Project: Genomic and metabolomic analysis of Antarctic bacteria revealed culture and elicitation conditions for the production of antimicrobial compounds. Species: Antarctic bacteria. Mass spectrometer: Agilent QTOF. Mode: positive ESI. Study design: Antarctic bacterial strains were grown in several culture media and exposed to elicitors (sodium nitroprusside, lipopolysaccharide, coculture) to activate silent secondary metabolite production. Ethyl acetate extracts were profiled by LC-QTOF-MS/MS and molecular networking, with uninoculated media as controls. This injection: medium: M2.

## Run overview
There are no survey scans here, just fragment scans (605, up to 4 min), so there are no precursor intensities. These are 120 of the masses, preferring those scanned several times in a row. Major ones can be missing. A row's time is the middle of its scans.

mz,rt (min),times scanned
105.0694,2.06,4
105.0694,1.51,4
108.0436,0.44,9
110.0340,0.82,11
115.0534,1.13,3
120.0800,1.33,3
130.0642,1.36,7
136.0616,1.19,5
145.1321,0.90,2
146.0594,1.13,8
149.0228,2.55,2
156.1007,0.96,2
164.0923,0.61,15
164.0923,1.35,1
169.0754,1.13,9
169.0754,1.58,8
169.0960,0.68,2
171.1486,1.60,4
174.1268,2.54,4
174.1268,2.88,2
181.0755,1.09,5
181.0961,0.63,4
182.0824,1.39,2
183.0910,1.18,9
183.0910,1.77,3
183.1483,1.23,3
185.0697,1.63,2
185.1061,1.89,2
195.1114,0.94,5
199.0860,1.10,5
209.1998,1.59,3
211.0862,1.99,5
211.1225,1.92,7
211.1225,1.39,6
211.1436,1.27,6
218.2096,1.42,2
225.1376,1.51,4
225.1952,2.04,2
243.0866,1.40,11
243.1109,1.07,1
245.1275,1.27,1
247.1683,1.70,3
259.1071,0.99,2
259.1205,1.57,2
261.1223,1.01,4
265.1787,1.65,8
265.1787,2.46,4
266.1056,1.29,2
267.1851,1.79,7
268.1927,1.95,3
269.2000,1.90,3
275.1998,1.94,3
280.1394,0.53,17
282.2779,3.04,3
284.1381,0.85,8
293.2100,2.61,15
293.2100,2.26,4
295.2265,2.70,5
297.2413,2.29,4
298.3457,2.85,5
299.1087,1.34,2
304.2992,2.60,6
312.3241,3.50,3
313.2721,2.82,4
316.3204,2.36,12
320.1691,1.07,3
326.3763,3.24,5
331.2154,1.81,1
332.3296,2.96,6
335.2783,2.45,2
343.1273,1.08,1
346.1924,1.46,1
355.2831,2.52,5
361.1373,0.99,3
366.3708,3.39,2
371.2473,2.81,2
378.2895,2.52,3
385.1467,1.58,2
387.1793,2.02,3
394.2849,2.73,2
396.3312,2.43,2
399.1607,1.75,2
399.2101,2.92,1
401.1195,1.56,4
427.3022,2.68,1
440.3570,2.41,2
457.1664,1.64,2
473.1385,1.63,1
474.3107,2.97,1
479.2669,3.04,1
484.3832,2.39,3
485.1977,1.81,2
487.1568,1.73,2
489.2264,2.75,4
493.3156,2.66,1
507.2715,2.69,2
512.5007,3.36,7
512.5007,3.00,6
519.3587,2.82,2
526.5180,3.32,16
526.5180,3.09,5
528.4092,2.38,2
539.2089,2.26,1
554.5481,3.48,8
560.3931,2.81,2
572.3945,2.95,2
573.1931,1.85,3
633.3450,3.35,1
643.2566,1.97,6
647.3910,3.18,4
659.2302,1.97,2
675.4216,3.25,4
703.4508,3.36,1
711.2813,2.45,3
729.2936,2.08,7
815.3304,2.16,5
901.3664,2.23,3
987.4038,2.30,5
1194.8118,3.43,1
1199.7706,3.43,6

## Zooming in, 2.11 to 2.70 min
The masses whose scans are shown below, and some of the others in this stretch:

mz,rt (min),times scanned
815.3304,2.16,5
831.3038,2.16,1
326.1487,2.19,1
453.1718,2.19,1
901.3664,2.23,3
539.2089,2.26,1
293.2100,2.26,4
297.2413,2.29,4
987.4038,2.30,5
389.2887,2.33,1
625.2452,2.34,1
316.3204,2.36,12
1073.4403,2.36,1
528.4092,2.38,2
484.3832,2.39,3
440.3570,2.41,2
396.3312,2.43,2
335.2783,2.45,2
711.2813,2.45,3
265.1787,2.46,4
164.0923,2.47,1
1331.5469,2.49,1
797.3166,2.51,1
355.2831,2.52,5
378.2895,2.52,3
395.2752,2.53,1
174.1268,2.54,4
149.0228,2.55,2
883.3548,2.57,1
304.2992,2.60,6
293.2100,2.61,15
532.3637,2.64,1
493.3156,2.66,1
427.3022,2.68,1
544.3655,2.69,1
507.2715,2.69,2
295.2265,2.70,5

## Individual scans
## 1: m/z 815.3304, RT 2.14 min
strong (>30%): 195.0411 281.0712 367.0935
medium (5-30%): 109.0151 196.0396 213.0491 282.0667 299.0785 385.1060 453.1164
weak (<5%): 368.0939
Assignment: Likely CC(O)CC(=O)OC(C)CC(=O)OC(C)CC(=O)OC(C)CC(=O)OC(C)CC(=O)OC(C)CC(=O)OC(C)CC(=O)OC(C)CC(=O)OC(C)CC(=O)O (C36H56O19, [M+Na]+). Likely class: Carboxylic acids and derivatives. This scan alone may not settle the call.
Peak assignments: 195.0411 C11H8NaO2+ | 453.1164 C15H26NaO14+
Candidates for C36H56O19 [M+Na]+, with the chance of each: CC(O)CC(=O)OC(C)CC(=O)OC(C)CC(=O)OC(C)CC(=O)OC(C)CC(=O)OC(C)CC(=O)OC(C)CC(=O)OC(C)CC(=O)OC(C)CC(=O)O 74% | something else 26%

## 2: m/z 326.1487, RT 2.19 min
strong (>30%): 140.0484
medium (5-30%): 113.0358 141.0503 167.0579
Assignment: Ion C18H20N3O3+, likely [M+H]+ of C18H19N3O3; structure open.
Peak assignments: 113.0358 C4H5N2O2+ | 140.0484 C10H6N+
Candidates for C18H19N3O3 [M+H]+, with the chance of each: CC(C)CC(NC(=O)c1cc2c(cn1)[nH]c1ccccc12)C(=O)O 7% | CCC(C)C(NC(=O)c1cc2c(cn1)[nH]c1ccccc12)C(=O)O 7% | something else 86%

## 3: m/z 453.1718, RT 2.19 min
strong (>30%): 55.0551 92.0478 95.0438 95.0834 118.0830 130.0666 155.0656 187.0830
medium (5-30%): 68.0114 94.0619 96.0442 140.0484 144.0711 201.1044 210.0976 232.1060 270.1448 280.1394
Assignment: Low-mass fragments fit 68.0114 C3H2NO+, 55.0551 C4H7+.

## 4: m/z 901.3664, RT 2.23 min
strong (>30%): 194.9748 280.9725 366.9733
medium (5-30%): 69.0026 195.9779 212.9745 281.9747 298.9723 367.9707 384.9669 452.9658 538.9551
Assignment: Likely CC(O)CC(=O)OC(C)CC(=O)OC(C)CC(=O)OC(C)CC(=O)OC(C)CC(=O)OC(C)CC(=O)OC(C)CC(=O)OC(C)CC(=O)OC(C)CC(=O)OC(C)CC(=O)O (C40H62O21, [M+Na]+). Likely class: Carboxylic acids and derivatives. This scan alone may not settle the call.
Candidates for C40H62O21 [M+Na]+, with the chance of each: CC(O)CC(=O)OC(C)CC(=O)OC(C)CC(=O)OC(C)CC(=O)OC(C)CC(=O)OC(C)CC(=O)OC(C)CC(=O)OC(C)CC(=O)OC(C)CC(=O)OC(C)CC(=O)O 72% | something else 28%

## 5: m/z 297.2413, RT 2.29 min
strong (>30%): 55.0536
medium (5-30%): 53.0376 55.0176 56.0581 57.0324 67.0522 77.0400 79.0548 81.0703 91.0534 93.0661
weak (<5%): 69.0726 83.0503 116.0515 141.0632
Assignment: Ion formula C18H33O3+; adduct and structure open.
Peak assignments: 53.0376 C4H5+ | 55.0176 C3H3O+ | 55.0536 C4H7+ | 57.0324 C3H5O+ | 79.0548 C6H7+ | 81.0703 C6H9+ | 83.0503 C5H7O+ | 91.0534 C7H7+

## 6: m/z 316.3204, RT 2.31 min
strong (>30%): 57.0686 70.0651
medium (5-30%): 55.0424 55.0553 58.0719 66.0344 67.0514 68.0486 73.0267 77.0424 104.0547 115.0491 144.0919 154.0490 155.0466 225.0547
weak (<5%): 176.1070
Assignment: Tentatively 2-[2-hydroxyethyl(pentadecyl)amino]ethanol, CCCCCCCCCCCCCCCN(CCO)CCO or a related isomer (C19H41NO2, [M+H]+). Likely class: Organonitrogen compounds.
Peak assignments: 55.0553 C4H7+ | 57.0686 C4H9+ | 68.0486 C4H6N+ | 70.0651 C4H8N+ | 73.0267 C3H5O2+

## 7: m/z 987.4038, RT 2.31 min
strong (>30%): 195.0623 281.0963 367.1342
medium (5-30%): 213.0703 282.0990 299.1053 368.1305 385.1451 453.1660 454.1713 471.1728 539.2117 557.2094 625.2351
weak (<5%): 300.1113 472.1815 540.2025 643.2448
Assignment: Ion C44H68NaO23+, likely [M+Na]+ of C44H68O23; structure open. Likely class: Carboxylic acids and derivatives.
Peak assignments: 195.0623 C8H12NaO4+ | 213.0703 C17H9+ | 557.2094 C22H37O16+
Candidates for C44H68O23 [M+Na]+, with the chance of each: CC(O)CC(=O)OC(C)CC(=O)OC(C)CC(=O)OC(C)CC(=O)OC(C)CC(=O)OC(C)CC(=O)OC(C)CC(=O)OC(C)CC(=O)OC(C)CC(=O)OC(C)CC(=O)OC(C)CC(=O)O (in silico) 22% | something else 78%

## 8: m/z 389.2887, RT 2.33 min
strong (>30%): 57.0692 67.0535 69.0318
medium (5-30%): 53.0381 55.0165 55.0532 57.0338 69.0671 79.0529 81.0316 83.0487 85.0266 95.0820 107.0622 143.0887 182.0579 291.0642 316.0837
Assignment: Tentative formulas, best first: C21H41O6+, score 0.68. Top candidate: [M+H]+ of C21H40O6. If C21H41O6+: fragments: 85.0266 C4H5O2+, 83.0487 C5H7O+, 81.0316 C5H5O+, 79.0529 C6H7+, 69.0318 C4H5O+, 67.0535 C5H7+, 57.0692 C4H9+, 57.0338 C3H5O+, 55.0532 C4H7+, 55.0165 C3H3O+, 53.0381 C4H5+.

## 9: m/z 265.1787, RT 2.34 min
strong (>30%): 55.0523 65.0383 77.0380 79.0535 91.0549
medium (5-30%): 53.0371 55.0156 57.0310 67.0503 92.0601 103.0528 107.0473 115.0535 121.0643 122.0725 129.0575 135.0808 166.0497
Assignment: Ion C16H25O3+, likely [M+H]+ of C16H24O3; structure open.
Peak assignments: 53.0371 C4H5+ | 65.0383 C5H5+ | 77.0380 C6H5+ | 79.0535 C6H7+ | 91.0549 C7H7+ | 103.0528 C8H7+ | 107.0473 C7H7O+ | 115.0535 C9H7+ | 121.0643 C8H9O+ | 135.0808 C9H11O+

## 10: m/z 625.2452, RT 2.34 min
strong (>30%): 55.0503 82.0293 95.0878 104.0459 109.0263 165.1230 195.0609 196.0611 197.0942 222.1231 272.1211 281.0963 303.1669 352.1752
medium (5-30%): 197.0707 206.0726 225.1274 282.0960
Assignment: Low-mass fragments fit 82.0293 C4H4NO+.

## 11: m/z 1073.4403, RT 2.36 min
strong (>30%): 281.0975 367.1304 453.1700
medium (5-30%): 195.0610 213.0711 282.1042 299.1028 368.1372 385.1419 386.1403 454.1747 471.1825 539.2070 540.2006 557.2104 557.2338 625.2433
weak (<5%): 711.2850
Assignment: Ion C48H74NaO25+, likely [M+Na]+ of C48H74O25; structure open. Likely class: Carboxylic acids and derivatives.
Peak assignments: 195.0610 C8H12NaO4+
Candidates for C48H74O25 [M+Na]+, with the chance of each: CC(O)CC(=O)OC(C)CC(=O)OC(C)CC(=O)OC(C)CC(=O)OC(C)CC(=O)OC(C)CC(=O)OC(C)CC(=O)OC(C)CC(=O)OC(C)CC(=O)OC(C)CC(=O)OC(C)CC(=O)OC(C)CC(=O)O (in silico) 22% | something else 78%

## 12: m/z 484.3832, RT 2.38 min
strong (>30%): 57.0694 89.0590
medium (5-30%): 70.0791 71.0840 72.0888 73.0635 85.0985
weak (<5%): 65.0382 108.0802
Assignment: Ion C24H54NO8+, likely [M+NH4]+ of C24H50O8; structure open. Likely class: Organooxygen compounds.
Peak assignments: 57.0694 C4H9+ | 65.0382 C5H5+ | 71.0840 C5H11+ | 73.0635 C4H9O+ | 89.0590 C4H9O2+
Candidates for C24H50O8 [M+NH4]+, with the chance of each: CCCCCCCCCCOCCOCCOCCOCCOCCOCCOCCO 50% | CC(C)CCCCCCCOCCOCCOCCOCCOCCOCCOCCO 5% | CCCCCCCCOCCOCCOCCOCCOCCOCCOCCOCC 4% | something else 41%

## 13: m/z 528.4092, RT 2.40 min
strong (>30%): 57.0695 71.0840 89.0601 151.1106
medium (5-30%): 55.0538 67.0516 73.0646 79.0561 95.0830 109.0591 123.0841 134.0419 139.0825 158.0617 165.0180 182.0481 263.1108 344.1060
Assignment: [M+NH4]+ of C26H54O9; probably CCCCCCCCCCOCCOCCOCCOCCOCCOCCOCCOCCO or a near isomer.
Peak assignments: 55.0538 C4H7+ | 57.0695 C4H9+ | 71.0840 C5H11+ | 73.0646 C4H9O+ | 89.0601 C4H9O2+ | 151.1106 C10H15O+ | 263.1108 C11H19O7+

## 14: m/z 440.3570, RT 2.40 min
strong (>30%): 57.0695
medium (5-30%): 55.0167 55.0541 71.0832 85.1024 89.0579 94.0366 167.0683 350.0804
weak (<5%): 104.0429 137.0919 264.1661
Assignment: Ion C22H50NO7+, likely [M+NH4]+ of C22H46O7; structure open. Likely class: Organooxygen compounds.
Peak assignments: 55.0167 C3H3O+ | 55.0541 C4H7+ | 57.0695 C4H9+ | 85.1024 C6H13+ | 89.0579 C4H9O2+ | 167.0683 C9H11O3+
Candidates for C22H46O7 [M+NH4]+, with the chance of each: CCCCCCCCCCOCCOCCOCCOCCOCCOCCO 50% | something else 50%

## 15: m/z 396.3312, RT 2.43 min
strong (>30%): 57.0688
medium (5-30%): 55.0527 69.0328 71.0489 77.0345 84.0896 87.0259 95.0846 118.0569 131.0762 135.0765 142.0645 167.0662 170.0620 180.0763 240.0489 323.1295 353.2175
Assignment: Ion C20H46NO6+, likely [M+NH4]+ of C20H42O6; structure open. Likely class: Organooxygen compounds. This scan alone may not settle the call.
Peak assignments: 55.0527 C4H7+ | 57.0688 C4H9+ | 69.0328 C4H5O+ | 71.0489 C4H7O+ | 95.0846 C7H11+

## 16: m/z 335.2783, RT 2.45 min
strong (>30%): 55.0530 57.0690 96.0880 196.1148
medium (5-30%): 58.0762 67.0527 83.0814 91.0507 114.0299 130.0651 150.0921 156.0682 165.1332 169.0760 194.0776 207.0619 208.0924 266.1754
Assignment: Ion formula C18H39O5+; adduct and structure open. This scan alone may not settle the call. Some main peaks are unassigned, so the spectrum may be mixed.

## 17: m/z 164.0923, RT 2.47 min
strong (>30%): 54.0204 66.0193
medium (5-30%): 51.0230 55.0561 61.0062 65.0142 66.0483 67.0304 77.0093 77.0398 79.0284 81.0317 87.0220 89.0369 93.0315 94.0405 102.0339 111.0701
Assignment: Ion formula C7H10N5+; adduct and structure open.
Peak assignments: 51.0230 C4H3+ | 65.0142 C3HN2+ | 67.0304 C3H3N2+ | 79.0284 C4H3N2+ | 94.0405 C4H4N3+

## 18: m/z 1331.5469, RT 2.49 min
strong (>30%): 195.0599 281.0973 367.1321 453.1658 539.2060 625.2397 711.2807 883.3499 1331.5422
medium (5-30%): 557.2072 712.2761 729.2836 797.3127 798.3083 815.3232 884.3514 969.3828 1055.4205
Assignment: Ion C60H92NaO31+, likely [M+Na]+ of C60H92O31; structure open.

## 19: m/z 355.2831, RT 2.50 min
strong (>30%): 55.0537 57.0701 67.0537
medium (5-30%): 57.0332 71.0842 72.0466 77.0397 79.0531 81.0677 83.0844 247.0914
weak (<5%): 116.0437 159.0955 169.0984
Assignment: Ion formula C21H39O4+; adduct and structure open.
Peak assignments: 55.0537 C4H7+ | 57.0332 C3H5O+ | 57.0701 C4H9+ | 67.0537 C5H7+ | 71.0842 C5H11+ | 77.0397 C6H5+ | 79.0531 C6H7+ | 83.0844 C6H11+

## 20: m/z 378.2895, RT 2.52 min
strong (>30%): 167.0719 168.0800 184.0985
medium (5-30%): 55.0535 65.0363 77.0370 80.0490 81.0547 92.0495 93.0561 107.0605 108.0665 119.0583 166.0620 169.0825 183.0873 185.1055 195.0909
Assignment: Low-mass fragments fit 92.0495 C6H6N+, 55.0535 C4H7+.

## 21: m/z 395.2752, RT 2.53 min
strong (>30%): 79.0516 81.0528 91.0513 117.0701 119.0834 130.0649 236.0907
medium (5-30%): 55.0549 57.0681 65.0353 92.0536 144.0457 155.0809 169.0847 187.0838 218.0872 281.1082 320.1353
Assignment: Tentative composition C23H39O5+. This scan alone may not settle the call. Some main peaks are unassigned, so the spectrum may be mixed.

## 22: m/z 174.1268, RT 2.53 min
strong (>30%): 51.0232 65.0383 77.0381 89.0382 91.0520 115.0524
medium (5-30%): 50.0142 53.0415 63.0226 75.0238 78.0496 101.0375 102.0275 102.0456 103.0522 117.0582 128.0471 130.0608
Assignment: Ion formula C12H16N+; adduct and structure open.
Peak assignments: 51.0232 C4H3+ | 63.0226 C5H3+ | 65.0383 C5H5+ | 77.0381 C6H5+ | 89.0382 C7H5+ | 101.0375 C8H5+ | 115.0524 C9H7+

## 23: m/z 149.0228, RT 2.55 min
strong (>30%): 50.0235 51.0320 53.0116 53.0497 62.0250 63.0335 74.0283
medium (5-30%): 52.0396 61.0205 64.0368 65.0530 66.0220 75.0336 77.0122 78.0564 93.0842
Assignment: Tentative composition C8H5O3+. Some main peaks are unassigned, so the spectrum may be mixed.

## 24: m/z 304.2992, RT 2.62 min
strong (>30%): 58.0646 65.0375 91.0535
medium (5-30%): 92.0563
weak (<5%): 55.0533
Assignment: [M]+ of C21H38N; probably Benzododecinium, CCCCCCCCCCCC[N+](C)(C)Cc1ccccc1 or a near isomer. Likely class: Benzene and substituted derivatives.
Peak assignments: 55.0533 C4H7+ | 58.0646 C3H8N+ | 65.0375 C5H5+ | 91.0535 C7H7+

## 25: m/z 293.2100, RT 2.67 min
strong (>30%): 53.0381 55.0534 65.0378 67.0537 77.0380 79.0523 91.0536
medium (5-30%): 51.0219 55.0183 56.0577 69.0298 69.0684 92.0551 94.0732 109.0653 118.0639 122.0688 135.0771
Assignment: Ion C18H29O3+, likely [M+H]+ of C18H28O3; structure open.
Peak assignments: 51.0219 C4H3+ | 53.0381 C4H5+ | 55.0183 C3H3O+ | 55.0534 C4H7+ | 65.0378 C5H5+ | 67.0537 C5H7+ | 69.0684 C5H9+ | 77.0380 C6H5+ | 91.0536 C7H7+ | 109.0653 C7H9O+

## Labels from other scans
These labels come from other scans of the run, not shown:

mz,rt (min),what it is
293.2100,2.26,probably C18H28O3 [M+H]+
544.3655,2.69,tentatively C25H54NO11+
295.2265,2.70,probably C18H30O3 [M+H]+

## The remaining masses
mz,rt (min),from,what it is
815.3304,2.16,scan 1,"likely CC(O)CC(=O)OC(C)CC(=O)OC(C)CC(=O)OC(C)CC(=O)OC(C)CC(=O)OC(C)CC(=O)OC(C)CC(=O)OC(C)CC(=O)OC(C)CC(=O)O, C36H56O19 [M+Na]+, usually a lab contaminant"
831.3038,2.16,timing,"probably [M+K]+ of the molecule that gives 815.3304 (C36H56O19), usually a lab contaminant"
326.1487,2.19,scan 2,probably C18H19N3O3 [M+H]+
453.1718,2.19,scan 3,unknown
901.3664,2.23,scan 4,"likely CC(O)CC(=O)OC(C)CC(=O)OC(C)CC(=O)OC(C)CC(=O)OC(C)CC(=O)OC(C)CC(=O)OC(C)CC(=O)OC(C)CC(=O)OC(C)CC(=O)OC(C)CC(=O)O, C40H62O21 [M+Na]+"
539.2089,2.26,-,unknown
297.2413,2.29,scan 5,C18H33O3+
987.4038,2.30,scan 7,probably C44H68O23 [M+Na]+
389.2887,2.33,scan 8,unknown
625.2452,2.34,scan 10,unknown
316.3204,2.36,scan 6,"tentatively 2-[2-hydroxyethyl(pentadecyl)amino]ethanol or an isomer, C19H41NO2 [M+H]+, usually a lab contaminant"
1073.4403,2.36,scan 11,probably C48H74O25 [M+Na]+
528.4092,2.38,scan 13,"likely CCCCCCCCCCOCCOCCOCCOCCOCCOCCOCCOCCO or an isomer, C26H54O9 [M+NH4]+, usually a lab contaminant"
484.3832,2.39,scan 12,probably C24H50O8 [M+NH4]+
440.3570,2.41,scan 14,probably C22H46O7 [M+NH4]+
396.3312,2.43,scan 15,probably C20H42O6 [M+NH4]+
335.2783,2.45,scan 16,probably C18H39O5+ (the spectrum may be mixed)
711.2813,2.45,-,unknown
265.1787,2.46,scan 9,probably C16H24O3 [M+H]+
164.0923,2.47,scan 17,C7H10N5+
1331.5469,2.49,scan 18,probably C60H92O31 [M+Na]+
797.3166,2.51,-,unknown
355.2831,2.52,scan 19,C21H39O4+
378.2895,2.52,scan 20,unknown
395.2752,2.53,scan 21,tentatively C23H39O5+ (the spectrum may be mixed)
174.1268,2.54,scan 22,C12H16N+
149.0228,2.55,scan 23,tentatively C8H5O3+ (the spectrum may be mixed)
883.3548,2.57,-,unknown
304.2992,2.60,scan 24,"likely Benzododecinium or an isomer, C21H38N [M]+, usually a lab contaminant"
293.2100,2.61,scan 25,probably C18H28O3 [M+H]+
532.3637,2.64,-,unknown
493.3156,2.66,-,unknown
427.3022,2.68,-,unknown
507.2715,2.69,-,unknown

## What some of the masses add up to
- At 2.16 min, 2 masses probably come from one molecule, likely CC(O)CC(=O)OC(C)CC(=O)OC(C)CC(=O)OC(C)CC(=O)OC(C)CC(=O)OC(C)CC(=O)OC(C)CC(=O)OC(C)CC(=O)OC(C)CC(=O)O (C36H56O19), usually a lab contaminant: 815.3304 [M+Na]+ and 831.3038 [M+K]+.